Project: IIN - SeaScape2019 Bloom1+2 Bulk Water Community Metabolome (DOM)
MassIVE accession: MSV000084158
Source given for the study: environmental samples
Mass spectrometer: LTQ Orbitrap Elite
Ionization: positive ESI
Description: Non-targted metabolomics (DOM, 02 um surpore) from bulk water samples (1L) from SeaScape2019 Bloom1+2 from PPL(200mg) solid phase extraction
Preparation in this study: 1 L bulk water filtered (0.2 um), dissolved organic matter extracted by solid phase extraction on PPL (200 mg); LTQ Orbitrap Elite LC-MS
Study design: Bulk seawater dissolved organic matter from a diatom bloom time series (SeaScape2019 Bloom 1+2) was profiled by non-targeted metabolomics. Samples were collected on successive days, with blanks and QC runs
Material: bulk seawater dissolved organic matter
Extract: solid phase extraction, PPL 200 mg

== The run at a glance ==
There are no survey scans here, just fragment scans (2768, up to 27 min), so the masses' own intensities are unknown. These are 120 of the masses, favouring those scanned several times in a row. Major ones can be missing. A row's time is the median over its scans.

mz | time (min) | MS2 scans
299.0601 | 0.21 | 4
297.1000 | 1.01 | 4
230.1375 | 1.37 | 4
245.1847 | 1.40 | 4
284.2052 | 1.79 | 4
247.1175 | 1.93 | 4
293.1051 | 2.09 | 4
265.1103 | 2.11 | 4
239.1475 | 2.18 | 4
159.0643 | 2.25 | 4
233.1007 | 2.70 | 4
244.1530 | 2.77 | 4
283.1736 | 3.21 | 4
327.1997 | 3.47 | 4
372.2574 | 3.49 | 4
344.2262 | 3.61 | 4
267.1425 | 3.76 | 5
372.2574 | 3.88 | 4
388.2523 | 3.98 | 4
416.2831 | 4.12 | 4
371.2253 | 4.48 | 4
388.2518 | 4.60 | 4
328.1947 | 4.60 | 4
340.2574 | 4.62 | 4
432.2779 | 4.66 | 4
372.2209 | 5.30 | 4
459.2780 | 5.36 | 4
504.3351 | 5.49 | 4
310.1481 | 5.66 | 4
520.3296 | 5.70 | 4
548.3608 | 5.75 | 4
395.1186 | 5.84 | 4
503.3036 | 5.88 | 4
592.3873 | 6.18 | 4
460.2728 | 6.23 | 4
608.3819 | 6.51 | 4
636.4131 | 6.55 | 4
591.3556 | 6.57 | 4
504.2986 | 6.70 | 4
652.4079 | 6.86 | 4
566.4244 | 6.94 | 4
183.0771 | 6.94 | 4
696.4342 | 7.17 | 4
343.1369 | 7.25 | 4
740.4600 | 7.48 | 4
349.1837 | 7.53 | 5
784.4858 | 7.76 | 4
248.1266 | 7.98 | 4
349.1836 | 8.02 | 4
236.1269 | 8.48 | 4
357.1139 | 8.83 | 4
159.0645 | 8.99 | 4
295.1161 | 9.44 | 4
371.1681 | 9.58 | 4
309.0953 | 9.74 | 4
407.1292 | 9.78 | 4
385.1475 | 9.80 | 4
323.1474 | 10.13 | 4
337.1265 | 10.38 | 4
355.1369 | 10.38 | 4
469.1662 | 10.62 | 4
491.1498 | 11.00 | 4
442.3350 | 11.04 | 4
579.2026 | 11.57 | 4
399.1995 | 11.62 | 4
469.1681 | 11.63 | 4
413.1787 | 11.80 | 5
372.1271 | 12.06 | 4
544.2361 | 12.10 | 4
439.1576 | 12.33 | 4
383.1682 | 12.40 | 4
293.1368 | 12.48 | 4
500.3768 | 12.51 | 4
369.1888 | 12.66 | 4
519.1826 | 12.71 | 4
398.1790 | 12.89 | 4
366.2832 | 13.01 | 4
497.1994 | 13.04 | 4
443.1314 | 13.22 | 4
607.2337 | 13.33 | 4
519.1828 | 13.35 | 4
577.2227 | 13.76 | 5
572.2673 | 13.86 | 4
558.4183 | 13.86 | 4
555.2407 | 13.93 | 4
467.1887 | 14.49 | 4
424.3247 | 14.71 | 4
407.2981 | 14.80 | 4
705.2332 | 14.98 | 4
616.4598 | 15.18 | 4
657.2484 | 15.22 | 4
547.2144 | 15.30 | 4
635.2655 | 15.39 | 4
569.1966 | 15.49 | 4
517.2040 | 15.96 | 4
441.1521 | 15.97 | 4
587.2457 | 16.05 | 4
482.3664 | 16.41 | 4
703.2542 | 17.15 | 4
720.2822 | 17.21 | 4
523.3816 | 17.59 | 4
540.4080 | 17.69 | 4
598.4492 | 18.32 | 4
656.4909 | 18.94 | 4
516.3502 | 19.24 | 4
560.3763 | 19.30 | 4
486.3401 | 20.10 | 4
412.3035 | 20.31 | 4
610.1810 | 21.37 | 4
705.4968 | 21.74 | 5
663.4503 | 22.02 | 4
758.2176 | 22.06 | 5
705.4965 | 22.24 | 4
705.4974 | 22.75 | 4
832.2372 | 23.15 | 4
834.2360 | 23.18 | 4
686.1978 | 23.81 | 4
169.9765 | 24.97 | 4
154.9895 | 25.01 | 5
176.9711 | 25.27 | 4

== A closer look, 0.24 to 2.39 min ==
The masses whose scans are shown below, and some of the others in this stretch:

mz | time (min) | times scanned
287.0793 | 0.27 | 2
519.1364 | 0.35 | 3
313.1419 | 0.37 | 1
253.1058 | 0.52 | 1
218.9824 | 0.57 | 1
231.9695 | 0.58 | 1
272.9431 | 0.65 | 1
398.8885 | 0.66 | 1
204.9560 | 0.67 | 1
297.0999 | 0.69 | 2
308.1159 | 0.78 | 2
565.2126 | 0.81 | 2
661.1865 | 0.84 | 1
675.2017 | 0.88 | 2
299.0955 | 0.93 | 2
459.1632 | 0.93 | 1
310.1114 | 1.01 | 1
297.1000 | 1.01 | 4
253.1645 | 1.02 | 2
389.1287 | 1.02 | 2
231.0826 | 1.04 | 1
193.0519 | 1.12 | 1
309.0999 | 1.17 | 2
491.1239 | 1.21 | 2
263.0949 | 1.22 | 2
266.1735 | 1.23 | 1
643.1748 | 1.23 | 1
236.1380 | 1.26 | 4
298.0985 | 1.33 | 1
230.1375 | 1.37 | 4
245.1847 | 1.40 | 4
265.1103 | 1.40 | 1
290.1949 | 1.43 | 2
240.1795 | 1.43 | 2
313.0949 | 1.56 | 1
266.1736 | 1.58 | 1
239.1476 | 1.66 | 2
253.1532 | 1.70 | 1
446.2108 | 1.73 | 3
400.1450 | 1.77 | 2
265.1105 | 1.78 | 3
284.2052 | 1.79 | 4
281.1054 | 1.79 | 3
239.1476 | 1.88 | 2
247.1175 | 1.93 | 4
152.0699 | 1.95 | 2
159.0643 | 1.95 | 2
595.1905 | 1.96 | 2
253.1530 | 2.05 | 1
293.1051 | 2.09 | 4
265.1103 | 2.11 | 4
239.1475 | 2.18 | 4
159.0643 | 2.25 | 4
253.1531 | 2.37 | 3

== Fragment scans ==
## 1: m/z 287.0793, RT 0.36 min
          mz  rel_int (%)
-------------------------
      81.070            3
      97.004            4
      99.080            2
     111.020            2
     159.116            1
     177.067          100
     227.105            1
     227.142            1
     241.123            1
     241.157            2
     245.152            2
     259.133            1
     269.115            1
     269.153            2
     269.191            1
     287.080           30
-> Tentatively CCC1(COP(C)(=O)OC)COP(C)(=O)OC1 or a related isomer (C9H20O6P2, [M+H]+).
Peak assignments:
m/z 287.080 C9H21O6P2+ precursor
m/z 177.067 C7H14O3P+ loss of C2H7O3P
Chance of each structure for C9H20O6P2 [M+H]+:
CCC1(COP(C)(=O)OC)COP(C)(=O)OC1, p=45%
not listed, p=55%

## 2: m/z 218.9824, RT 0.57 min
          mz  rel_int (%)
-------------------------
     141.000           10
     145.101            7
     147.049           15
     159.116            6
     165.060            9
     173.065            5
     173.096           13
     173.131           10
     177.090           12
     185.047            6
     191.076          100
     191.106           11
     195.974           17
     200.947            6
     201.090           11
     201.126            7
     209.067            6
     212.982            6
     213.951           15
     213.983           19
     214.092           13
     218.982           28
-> Reads as inorganic or metal-containing ion. This scan alone may not settle the call.

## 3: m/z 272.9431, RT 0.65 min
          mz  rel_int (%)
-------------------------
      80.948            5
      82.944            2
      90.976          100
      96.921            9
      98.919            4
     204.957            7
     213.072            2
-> Reads as inorganic or metal-containing ion.

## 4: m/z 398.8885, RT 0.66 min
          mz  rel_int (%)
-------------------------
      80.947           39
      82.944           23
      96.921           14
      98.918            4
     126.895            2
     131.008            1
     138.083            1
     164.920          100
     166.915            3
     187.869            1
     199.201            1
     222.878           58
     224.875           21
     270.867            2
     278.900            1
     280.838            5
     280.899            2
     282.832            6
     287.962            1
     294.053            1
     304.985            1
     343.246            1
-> Reads as inorganic or metal-containing ion.

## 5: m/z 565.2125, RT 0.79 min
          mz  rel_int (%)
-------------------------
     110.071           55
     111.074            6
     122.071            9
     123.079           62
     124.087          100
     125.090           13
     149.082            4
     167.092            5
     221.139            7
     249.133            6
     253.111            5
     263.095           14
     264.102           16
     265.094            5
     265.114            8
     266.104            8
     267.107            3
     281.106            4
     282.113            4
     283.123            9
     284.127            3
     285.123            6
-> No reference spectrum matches. No confident formula. Fragments with one fitting formula: 124.087 C6H10N3+, 122.071 C6H8N3+, 110.071 C5H8N3+.

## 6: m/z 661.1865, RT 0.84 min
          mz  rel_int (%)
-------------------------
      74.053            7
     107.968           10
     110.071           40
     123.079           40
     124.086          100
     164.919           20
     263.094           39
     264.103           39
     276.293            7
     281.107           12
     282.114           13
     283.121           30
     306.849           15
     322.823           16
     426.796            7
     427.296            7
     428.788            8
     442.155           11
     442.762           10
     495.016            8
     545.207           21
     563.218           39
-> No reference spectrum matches. No confident formula. Fragments with one fitting formula: 124.086 C6H10N3+, 110.071 C5H8N3+.

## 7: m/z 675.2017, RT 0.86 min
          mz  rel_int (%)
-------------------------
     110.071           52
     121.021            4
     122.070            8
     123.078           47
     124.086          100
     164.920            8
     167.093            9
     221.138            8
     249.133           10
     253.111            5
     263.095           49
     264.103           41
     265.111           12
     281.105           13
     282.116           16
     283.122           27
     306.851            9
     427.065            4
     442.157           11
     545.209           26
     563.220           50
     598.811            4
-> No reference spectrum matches. No confident formula. Fragments with one fitting formula: 167.093 C7H11N4O+, 124.086 C6H10N3+, 122.070 C6H8N3+, 110.071 C5H8N3+.

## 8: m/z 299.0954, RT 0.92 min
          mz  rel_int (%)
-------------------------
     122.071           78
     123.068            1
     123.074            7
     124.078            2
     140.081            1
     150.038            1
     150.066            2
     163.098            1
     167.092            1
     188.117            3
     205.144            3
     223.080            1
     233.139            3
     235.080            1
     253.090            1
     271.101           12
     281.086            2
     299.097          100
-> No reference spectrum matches. No confident formula. Mass differences fit CO to 271.101. Fragments with one fitting formula: 122.071 C6H8N3+.

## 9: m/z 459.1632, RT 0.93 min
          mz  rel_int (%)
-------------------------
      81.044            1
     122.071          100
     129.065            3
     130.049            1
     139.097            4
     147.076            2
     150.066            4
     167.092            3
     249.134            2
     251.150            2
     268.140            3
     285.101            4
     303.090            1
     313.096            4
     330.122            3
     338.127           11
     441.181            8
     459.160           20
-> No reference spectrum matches. Tentative formulas, best first: C17H27N6O7S+, score 0.33. Fragments with one fitting formula: 122.071 C6H8N3+.

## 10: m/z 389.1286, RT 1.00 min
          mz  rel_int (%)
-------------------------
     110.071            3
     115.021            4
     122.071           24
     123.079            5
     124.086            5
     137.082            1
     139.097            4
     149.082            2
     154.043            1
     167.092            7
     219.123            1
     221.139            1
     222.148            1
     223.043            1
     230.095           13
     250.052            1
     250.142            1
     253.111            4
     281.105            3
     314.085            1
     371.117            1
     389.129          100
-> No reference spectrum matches. Tentative formulas, best first: C15H25N4O4S2+, score 0.11. Fragments with one fitting formula: 167.092 C7H11N4O+, 149.082 C7H9N4+, 139.097 C6H11N4+, 137.082 C6H9N4+, 124.086 C6H10N3+, 122.071 C6H8N3+, 110.071 C5H8N3+.

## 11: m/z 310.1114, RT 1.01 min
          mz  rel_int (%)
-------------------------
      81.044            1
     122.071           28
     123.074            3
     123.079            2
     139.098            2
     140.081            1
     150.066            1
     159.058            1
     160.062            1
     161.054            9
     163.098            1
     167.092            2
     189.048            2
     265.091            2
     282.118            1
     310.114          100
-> Best ion formula, uncertain: C12H16N5O5+.
Peak assignments:
m/z 310.114 C12H16N5O5+ precursor
m/z 167.092 C7H11N4O+ loss of C5H5NO4
m/z 139.098 C6H11N4+ loss of C6H5NO5
m/z 123.079 C8H11O+ loss of C4H5N5O4
m/z 122.071 C6H8N3+ loss of C6H8N2O5

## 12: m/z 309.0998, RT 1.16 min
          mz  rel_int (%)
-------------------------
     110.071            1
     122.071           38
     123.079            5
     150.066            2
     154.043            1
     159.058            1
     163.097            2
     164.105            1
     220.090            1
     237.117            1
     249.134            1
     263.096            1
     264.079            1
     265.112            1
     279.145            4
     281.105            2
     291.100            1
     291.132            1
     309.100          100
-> Tentatively cycotiamine, CC(=C1CCOC(=O)S1)N(C=O)Cc1cnc(C)nc1N (C13H16N4O3S, [M+H]+).
Peak assignments:
m/z 309.100 C13H17N4O3S+ precursor
m/z 281.105 C12H17N4O2S+ loss of CO
m/z 163.097 C8H11N4+ loss of C5H6O3S
m/z 150.066 C7H8N3O+ loss of C6H9NO2S
m/z 122.071 C6H8N3+ loss of C7H9NO3S
Chance of each structure for C13H16N4O3S [M+H]+:
cycotiamine, CC(=C1CCOC(=O)S1)N(C=O)Cc1cnc(C)nc1N, p=53%
not listed, p=47%

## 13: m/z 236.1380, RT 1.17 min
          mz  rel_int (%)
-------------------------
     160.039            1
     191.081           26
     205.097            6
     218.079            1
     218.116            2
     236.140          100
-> Ion C12H18N3O2+, likely [M+H]+ of C12H17N3O2; structure open.
Peak assignments:
m/z 236.140 C12H18N3O2+ precursor
m/z 205.097 C11H13N2O2+ loss of CH5N
m/z 191.081 C10H11N2O2+ loss of C2H7N

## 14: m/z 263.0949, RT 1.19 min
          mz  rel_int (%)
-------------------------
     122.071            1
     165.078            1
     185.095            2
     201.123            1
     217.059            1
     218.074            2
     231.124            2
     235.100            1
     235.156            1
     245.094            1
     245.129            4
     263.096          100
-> Composition C12H15N4OS+; not identified further. This scan alone may not settle the call.

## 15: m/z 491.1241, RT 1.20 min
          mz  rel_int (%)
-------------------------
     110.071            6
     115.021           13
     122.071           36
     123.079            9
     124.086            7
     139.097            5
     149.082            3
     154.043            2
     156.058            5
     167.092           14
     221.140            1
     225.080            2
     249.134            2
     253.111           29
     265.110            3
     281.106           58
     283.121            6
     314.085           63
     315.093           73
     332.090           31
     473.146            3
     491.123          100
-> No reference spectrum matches. No confident formula. Mass differences fit C6H8O6 to 315.093. Fragments with one fitting formula: 167.092 C7H11N4O+, 139.097 C6H11N4+, 124.086 C6H10N3+, 122.071 C6H8N3+, 110.071 C5H8N3+.

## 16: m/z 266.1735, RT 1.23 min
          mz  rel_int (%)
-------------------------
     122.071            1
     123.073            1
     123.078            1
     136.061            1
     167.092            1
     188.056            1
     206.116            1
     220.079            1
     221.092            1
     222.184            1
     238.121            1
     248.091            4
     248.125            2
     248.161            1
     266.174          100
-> Composition C15H24NO3+; not identified further. This scan alone may not settle the call.

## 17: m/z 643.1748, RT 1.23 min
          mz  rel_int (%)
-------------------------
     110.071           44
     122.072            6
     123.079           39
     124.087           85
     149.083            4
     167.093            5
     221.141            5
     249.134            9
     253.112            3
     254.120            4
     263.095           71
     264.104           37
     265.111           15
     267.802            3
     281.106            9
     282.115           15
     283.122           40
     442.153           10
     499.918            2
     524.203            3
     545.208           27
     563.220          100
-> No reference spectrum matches. No confident formula. Mass differences fit SO3 to 563.220. Fragments with one fitting formula: 124.087 C6H10N3+, 110.071 C5H8N3+.

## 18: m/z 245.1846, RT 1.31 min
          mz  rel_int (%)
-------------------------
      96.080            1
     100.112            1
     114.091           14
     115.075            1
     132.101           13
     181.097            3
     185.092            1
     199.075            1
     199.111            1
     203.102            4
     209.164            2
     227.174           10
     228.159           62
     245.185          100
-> [M+H]+ of C12H24N2O3, probably N-(6-aminohexanoyl)-6-aminohexanoic acid, NCCCCCC(=O)NCCCCCC(=O)O.
Peak assignments:
m/z 245.185 C12H25N2O3+ precursor
m/z 228.159 C12H22NO3+ loss of NH3
m/z 227.174 C12H23N2O2+ loss of H2O
m/z 132.101 C6H14NO2+ from *NCCCCCC(=O)O
m/z 114.091 C6H12NO+ from *C(=O)CCCCCN
Chance of each structure for C12H24N2O3 [M+H]+:
N-(6-aminohexanoyl)-6-aminohexanoic acid, NCCCCCC(=O)NCCCCCC(=O)O, p=73%
not listed, p=27%

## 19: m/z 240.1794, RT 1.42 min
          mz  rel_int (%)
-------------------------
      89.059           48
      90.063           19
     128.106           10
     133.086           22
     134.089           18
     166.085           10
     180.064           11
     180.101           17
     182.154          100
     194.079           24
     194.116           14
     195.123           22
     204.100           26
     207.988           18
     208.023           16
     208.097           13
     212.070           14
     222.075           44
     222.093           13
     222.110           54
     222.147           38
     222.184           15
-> Best ion formula, uncertain: C10H26NO5+. This scan alone may not settle the call.

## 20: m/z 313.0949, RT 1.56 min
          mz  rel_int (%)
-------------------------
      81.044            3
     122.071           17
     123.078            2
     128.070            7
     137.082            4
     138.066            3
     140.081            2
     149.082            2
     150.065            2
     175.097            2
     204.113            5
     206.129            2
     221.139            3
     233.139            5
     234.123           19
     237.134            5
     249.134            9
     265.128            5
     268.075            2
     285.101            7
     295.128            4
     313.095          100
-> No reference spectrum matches. Tentative formulas, best first: C12H17N4O4S+, score 0.66. The first would be C12H16N4O4S as [M+H]+. If C12H17N4O4S+: fragment formulas: 285.101 C11H17N4O3S+, 268.075 C11H14N3O3S+, 265.128 C12H17N4O3+, 249.134 C12H17N4O2+, 237.134 C11H17N4O2+, 234.123 C12H16N3O2+, 233.139 C12H17N4O+, 221.139 C11H17N4O+, 206.129 C11H16N3O+, 204.113 C11H14N3O+, 175.097 C9H11N4+, 150.065 C7H8N3O+, 149.082 C7H9N4+, 140.081 C6H10N3O+, 138.066 C6H8N3O+, 137.082 C6H9N4+, 128.070 C6H10NO2+, 122.071 C6H8N3+, 81.044 C4H5N2+. Mass differences fit CO to 285.101, SO3 to 233.139.

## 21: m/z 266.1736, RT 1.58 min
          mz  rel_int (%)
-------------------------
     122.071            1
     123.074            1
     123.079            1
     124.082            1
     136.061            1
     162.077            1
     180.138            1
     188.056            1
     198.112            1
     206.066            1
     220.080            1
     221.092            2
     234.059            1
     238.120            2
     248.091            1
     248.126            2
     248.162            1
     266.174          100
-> Best ion formula, uncertain: C15H24NO3+. This spectrum alone may not be enough to confirm it.

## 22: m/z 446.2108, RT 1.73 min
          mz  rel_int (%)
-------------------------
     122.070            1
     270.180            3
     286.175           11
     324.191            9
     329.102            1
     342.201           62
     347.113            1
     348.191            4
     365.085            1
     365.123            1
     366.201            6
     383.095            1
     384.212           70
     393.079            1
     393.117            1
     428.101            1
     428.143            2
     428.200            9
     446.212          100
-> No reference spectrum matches. Tentative formulas, best first: C19H32N3O9+, score 0.86. The first would be C19H31N3O9 as [M+H]+. If C19H32N3O9+: assigned product ions: 428.200 C19H30N3O8+, 384.212 C18H30N3O6+, 366.201 C18H28N3O5+, 348.191 C18H26N3O4+, 342.201 C16H28N3O5+, 324.191 C16H26N3O4+, 286.175 C13H24N3O4+, 270.180 C13H24N3O3+. Mass differences fit H2O to 428.200.

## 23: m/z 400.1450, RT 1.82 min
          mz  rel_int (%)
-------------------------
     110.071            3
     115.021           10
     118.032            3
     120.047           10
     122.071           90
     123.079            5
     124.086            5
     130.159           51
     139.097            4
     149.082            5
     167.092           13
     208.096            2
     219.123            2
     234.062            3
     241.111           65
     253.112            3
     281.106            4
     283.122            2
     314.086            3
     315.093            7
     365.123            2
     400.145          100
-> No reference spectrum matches. No confident formula. Fragments with one fitting formula: 167.092 C7H11N4O+, 149.082 C7H9N4+, 130.159 C8H20N+, 124.086 C6H10N3+, 122.071 C6H8N3+.

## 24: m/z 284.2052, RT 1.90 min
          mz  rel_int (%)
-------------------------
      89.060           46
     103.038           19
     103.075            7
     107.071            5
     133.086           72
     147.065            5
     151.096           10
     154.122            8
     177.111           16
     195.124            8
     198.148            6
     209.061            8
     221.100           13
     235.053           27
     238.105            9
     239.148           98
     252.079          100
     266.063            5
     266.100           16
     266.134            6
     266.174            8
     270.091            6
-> Ion C12H30NO6+, likely [M+NH4]+ of C12H26O6; structure open.
Peak assignments:
m/z 239.148 C10H23O6+ loss of C2H7N
m/z 198.148 C11H20NO2+
m/z 154.122 C9H16NO+
m/z 151.096 C6H15O4+ loss of C6H15NO2
m/z 147.065 C6H11O4+
m/z 133.086 C6H13O3+
m/z 107.071 C4H11O3+ loss of C8H19NO3
m/z 103.075 C5H11O2+
m/z 103.038 C4H7O3+
m/z 89.060 C4H9O2+

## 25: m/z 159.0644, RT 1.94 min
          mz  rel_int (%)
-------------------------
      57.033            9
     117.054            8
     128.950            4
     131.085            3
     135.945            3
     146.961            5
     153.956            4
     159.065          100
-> Best ion formula, uncertain: C7H11O4+.

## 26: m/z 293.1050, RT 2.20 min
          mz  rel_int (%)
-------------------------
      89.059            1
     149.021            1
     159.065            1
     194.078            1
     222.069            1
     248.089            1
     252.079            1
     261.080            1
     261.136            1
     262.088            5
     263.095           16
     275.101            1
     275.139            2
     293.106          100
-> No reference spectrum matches. Tentative formulas, best first: C13H17N4O2S+, score 0.59. The first would be C13H16N4O2S as [M+H]+. If C13H17N4O2S+: assigned ions: 263.095 C12H15N4OS+, 261.080 C12H13N4OS+, 252.079 C11H14N3O2S+, 222.069 C10H12N3OS+. Mass differences fit CH2O to 263.095.

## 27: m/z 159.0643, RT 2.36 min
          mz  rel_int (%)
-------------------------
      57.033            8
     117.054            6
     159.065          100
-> Ion C7H11O4+, likely [M+H]+ of C7H10O4; structure open. This scan alone may not settle the call.
Peak assignments:
m/z 159.065 C7H11O4+ precursor
m/z 117.054 C5H9O3+ loss of C2H2O
m/z 57.033 C3H5O+ loss of C4H6O3
Chance of each structure:
methyl (E)-4-acetyloxybut-3-enoate, COC(=O)CC=COC(C)=O as [M+H]+, p=16%
2-acetyloxyprop-1-enyl acetate, CC(=O)OC=C(C)OC(C)=O as [M+H]+, p=11%
methyl (Z)-2-hydroxy-4-oxohex-2-enoate, CCC(=O)C=C(O)C(=O)OC as [M+H]+, p=9%
Glyceryl diacetate, CC(=O)OCC(CO)OC(C)=O as [M+H-H2O]+, p=8%
(1-methoxy-3-oxobut-1-en-2-yl) acetate, COC=C(OC(C)=O)C(C)=O as [M+H]+, p=5%
not listed, p=51%

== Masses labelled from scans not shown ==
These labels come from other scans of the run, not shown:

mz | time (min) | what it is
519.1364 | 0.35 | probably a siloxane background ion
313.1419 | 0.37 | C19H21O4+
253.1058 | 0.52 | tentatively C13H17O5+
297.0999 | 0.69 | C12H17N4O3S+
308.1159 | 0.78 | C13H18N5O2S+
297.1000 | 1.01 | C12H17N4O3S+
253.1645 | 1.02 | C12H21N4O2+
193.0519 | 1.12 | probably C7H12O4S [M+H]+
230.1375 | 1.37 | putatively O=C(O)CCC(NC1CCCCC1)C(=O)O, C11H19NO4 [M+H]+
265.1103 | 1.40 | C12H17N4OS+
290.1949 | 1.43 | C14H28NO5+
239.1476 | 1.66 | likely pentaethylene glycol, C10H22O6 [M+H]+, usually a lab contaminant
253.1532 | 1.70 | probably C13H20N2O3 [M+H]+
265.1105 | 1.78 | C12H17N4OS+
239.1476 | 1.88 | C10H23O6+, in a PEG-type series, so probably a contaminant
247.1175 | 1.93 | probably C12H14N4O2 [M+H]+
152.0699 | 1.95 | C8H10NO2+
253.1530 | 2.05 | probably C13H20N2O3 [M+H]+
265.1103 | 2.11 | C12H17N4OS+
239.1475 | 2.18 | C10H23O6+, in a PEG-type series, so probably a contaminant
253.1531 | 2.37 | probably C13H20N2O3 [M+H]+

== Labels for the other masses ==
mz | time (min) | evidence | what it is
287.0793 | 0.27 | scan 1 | tentatively CCC1(COP(C)(=O)OC)COP(C)(=O)OC1 or an isomer, C9H20O6P2 [M+H]+, usually a lab contaminant
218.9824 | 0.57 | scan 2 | probably an inorganic or metal-containing ion
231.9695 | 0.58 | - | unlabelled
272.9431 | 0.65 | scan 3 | probably an inorganic or metal-containing ion
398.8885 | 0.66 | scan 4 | probably an inorganic or metal-containing ion
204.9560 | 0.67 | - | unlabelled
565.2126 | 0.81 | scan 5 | unlabelled
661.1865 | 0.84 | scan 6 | unlabelled
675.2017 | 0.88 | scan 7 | unlabelled
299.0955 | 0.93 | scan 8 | unlabelled
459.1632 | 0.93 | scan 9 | unlabelled
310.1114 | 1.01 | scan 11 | tentatively C12H16N5O5+
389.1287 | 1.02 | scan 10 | unlabelled
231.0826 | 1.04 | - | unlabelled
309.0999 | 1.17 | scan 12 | tentatively cycotiamine, C13H16N4O3S [M+H]+
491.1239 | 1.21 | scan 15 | unlabelled
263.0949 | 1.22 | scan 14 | probably C12H15N4OS+
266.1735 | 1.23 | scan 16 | probably C15H24NO3+
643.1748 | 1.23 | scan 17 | unlabelled
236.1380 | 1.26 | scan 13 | probably C12H17N3O2 [M+H]+
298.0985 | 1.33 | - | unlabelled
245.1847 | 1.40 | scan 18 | likely N-(6-aminohexanoyl)-6-aminohexanoic acid, C12H24N2O3 [M+H]+, usually a lab contaminant
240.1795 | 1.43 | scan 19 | tentatively C10H26NO5+
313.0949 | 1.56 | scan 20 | unlabelled
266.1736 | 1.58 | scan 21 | tentatively C15H24NO3+
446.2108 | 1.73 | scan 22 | unlabelled
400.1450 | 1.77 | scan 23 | unlabelled
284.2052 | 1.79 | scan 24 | probably C12H26O6 [M+NH4]+
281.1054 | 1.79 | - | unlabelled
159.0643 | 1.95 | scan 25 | tentatively C7H11O4+
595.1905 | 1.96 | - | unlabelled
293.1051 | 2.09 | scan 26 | unlabelled
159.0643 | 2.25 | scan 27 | probably C7H10O4 [M+H]+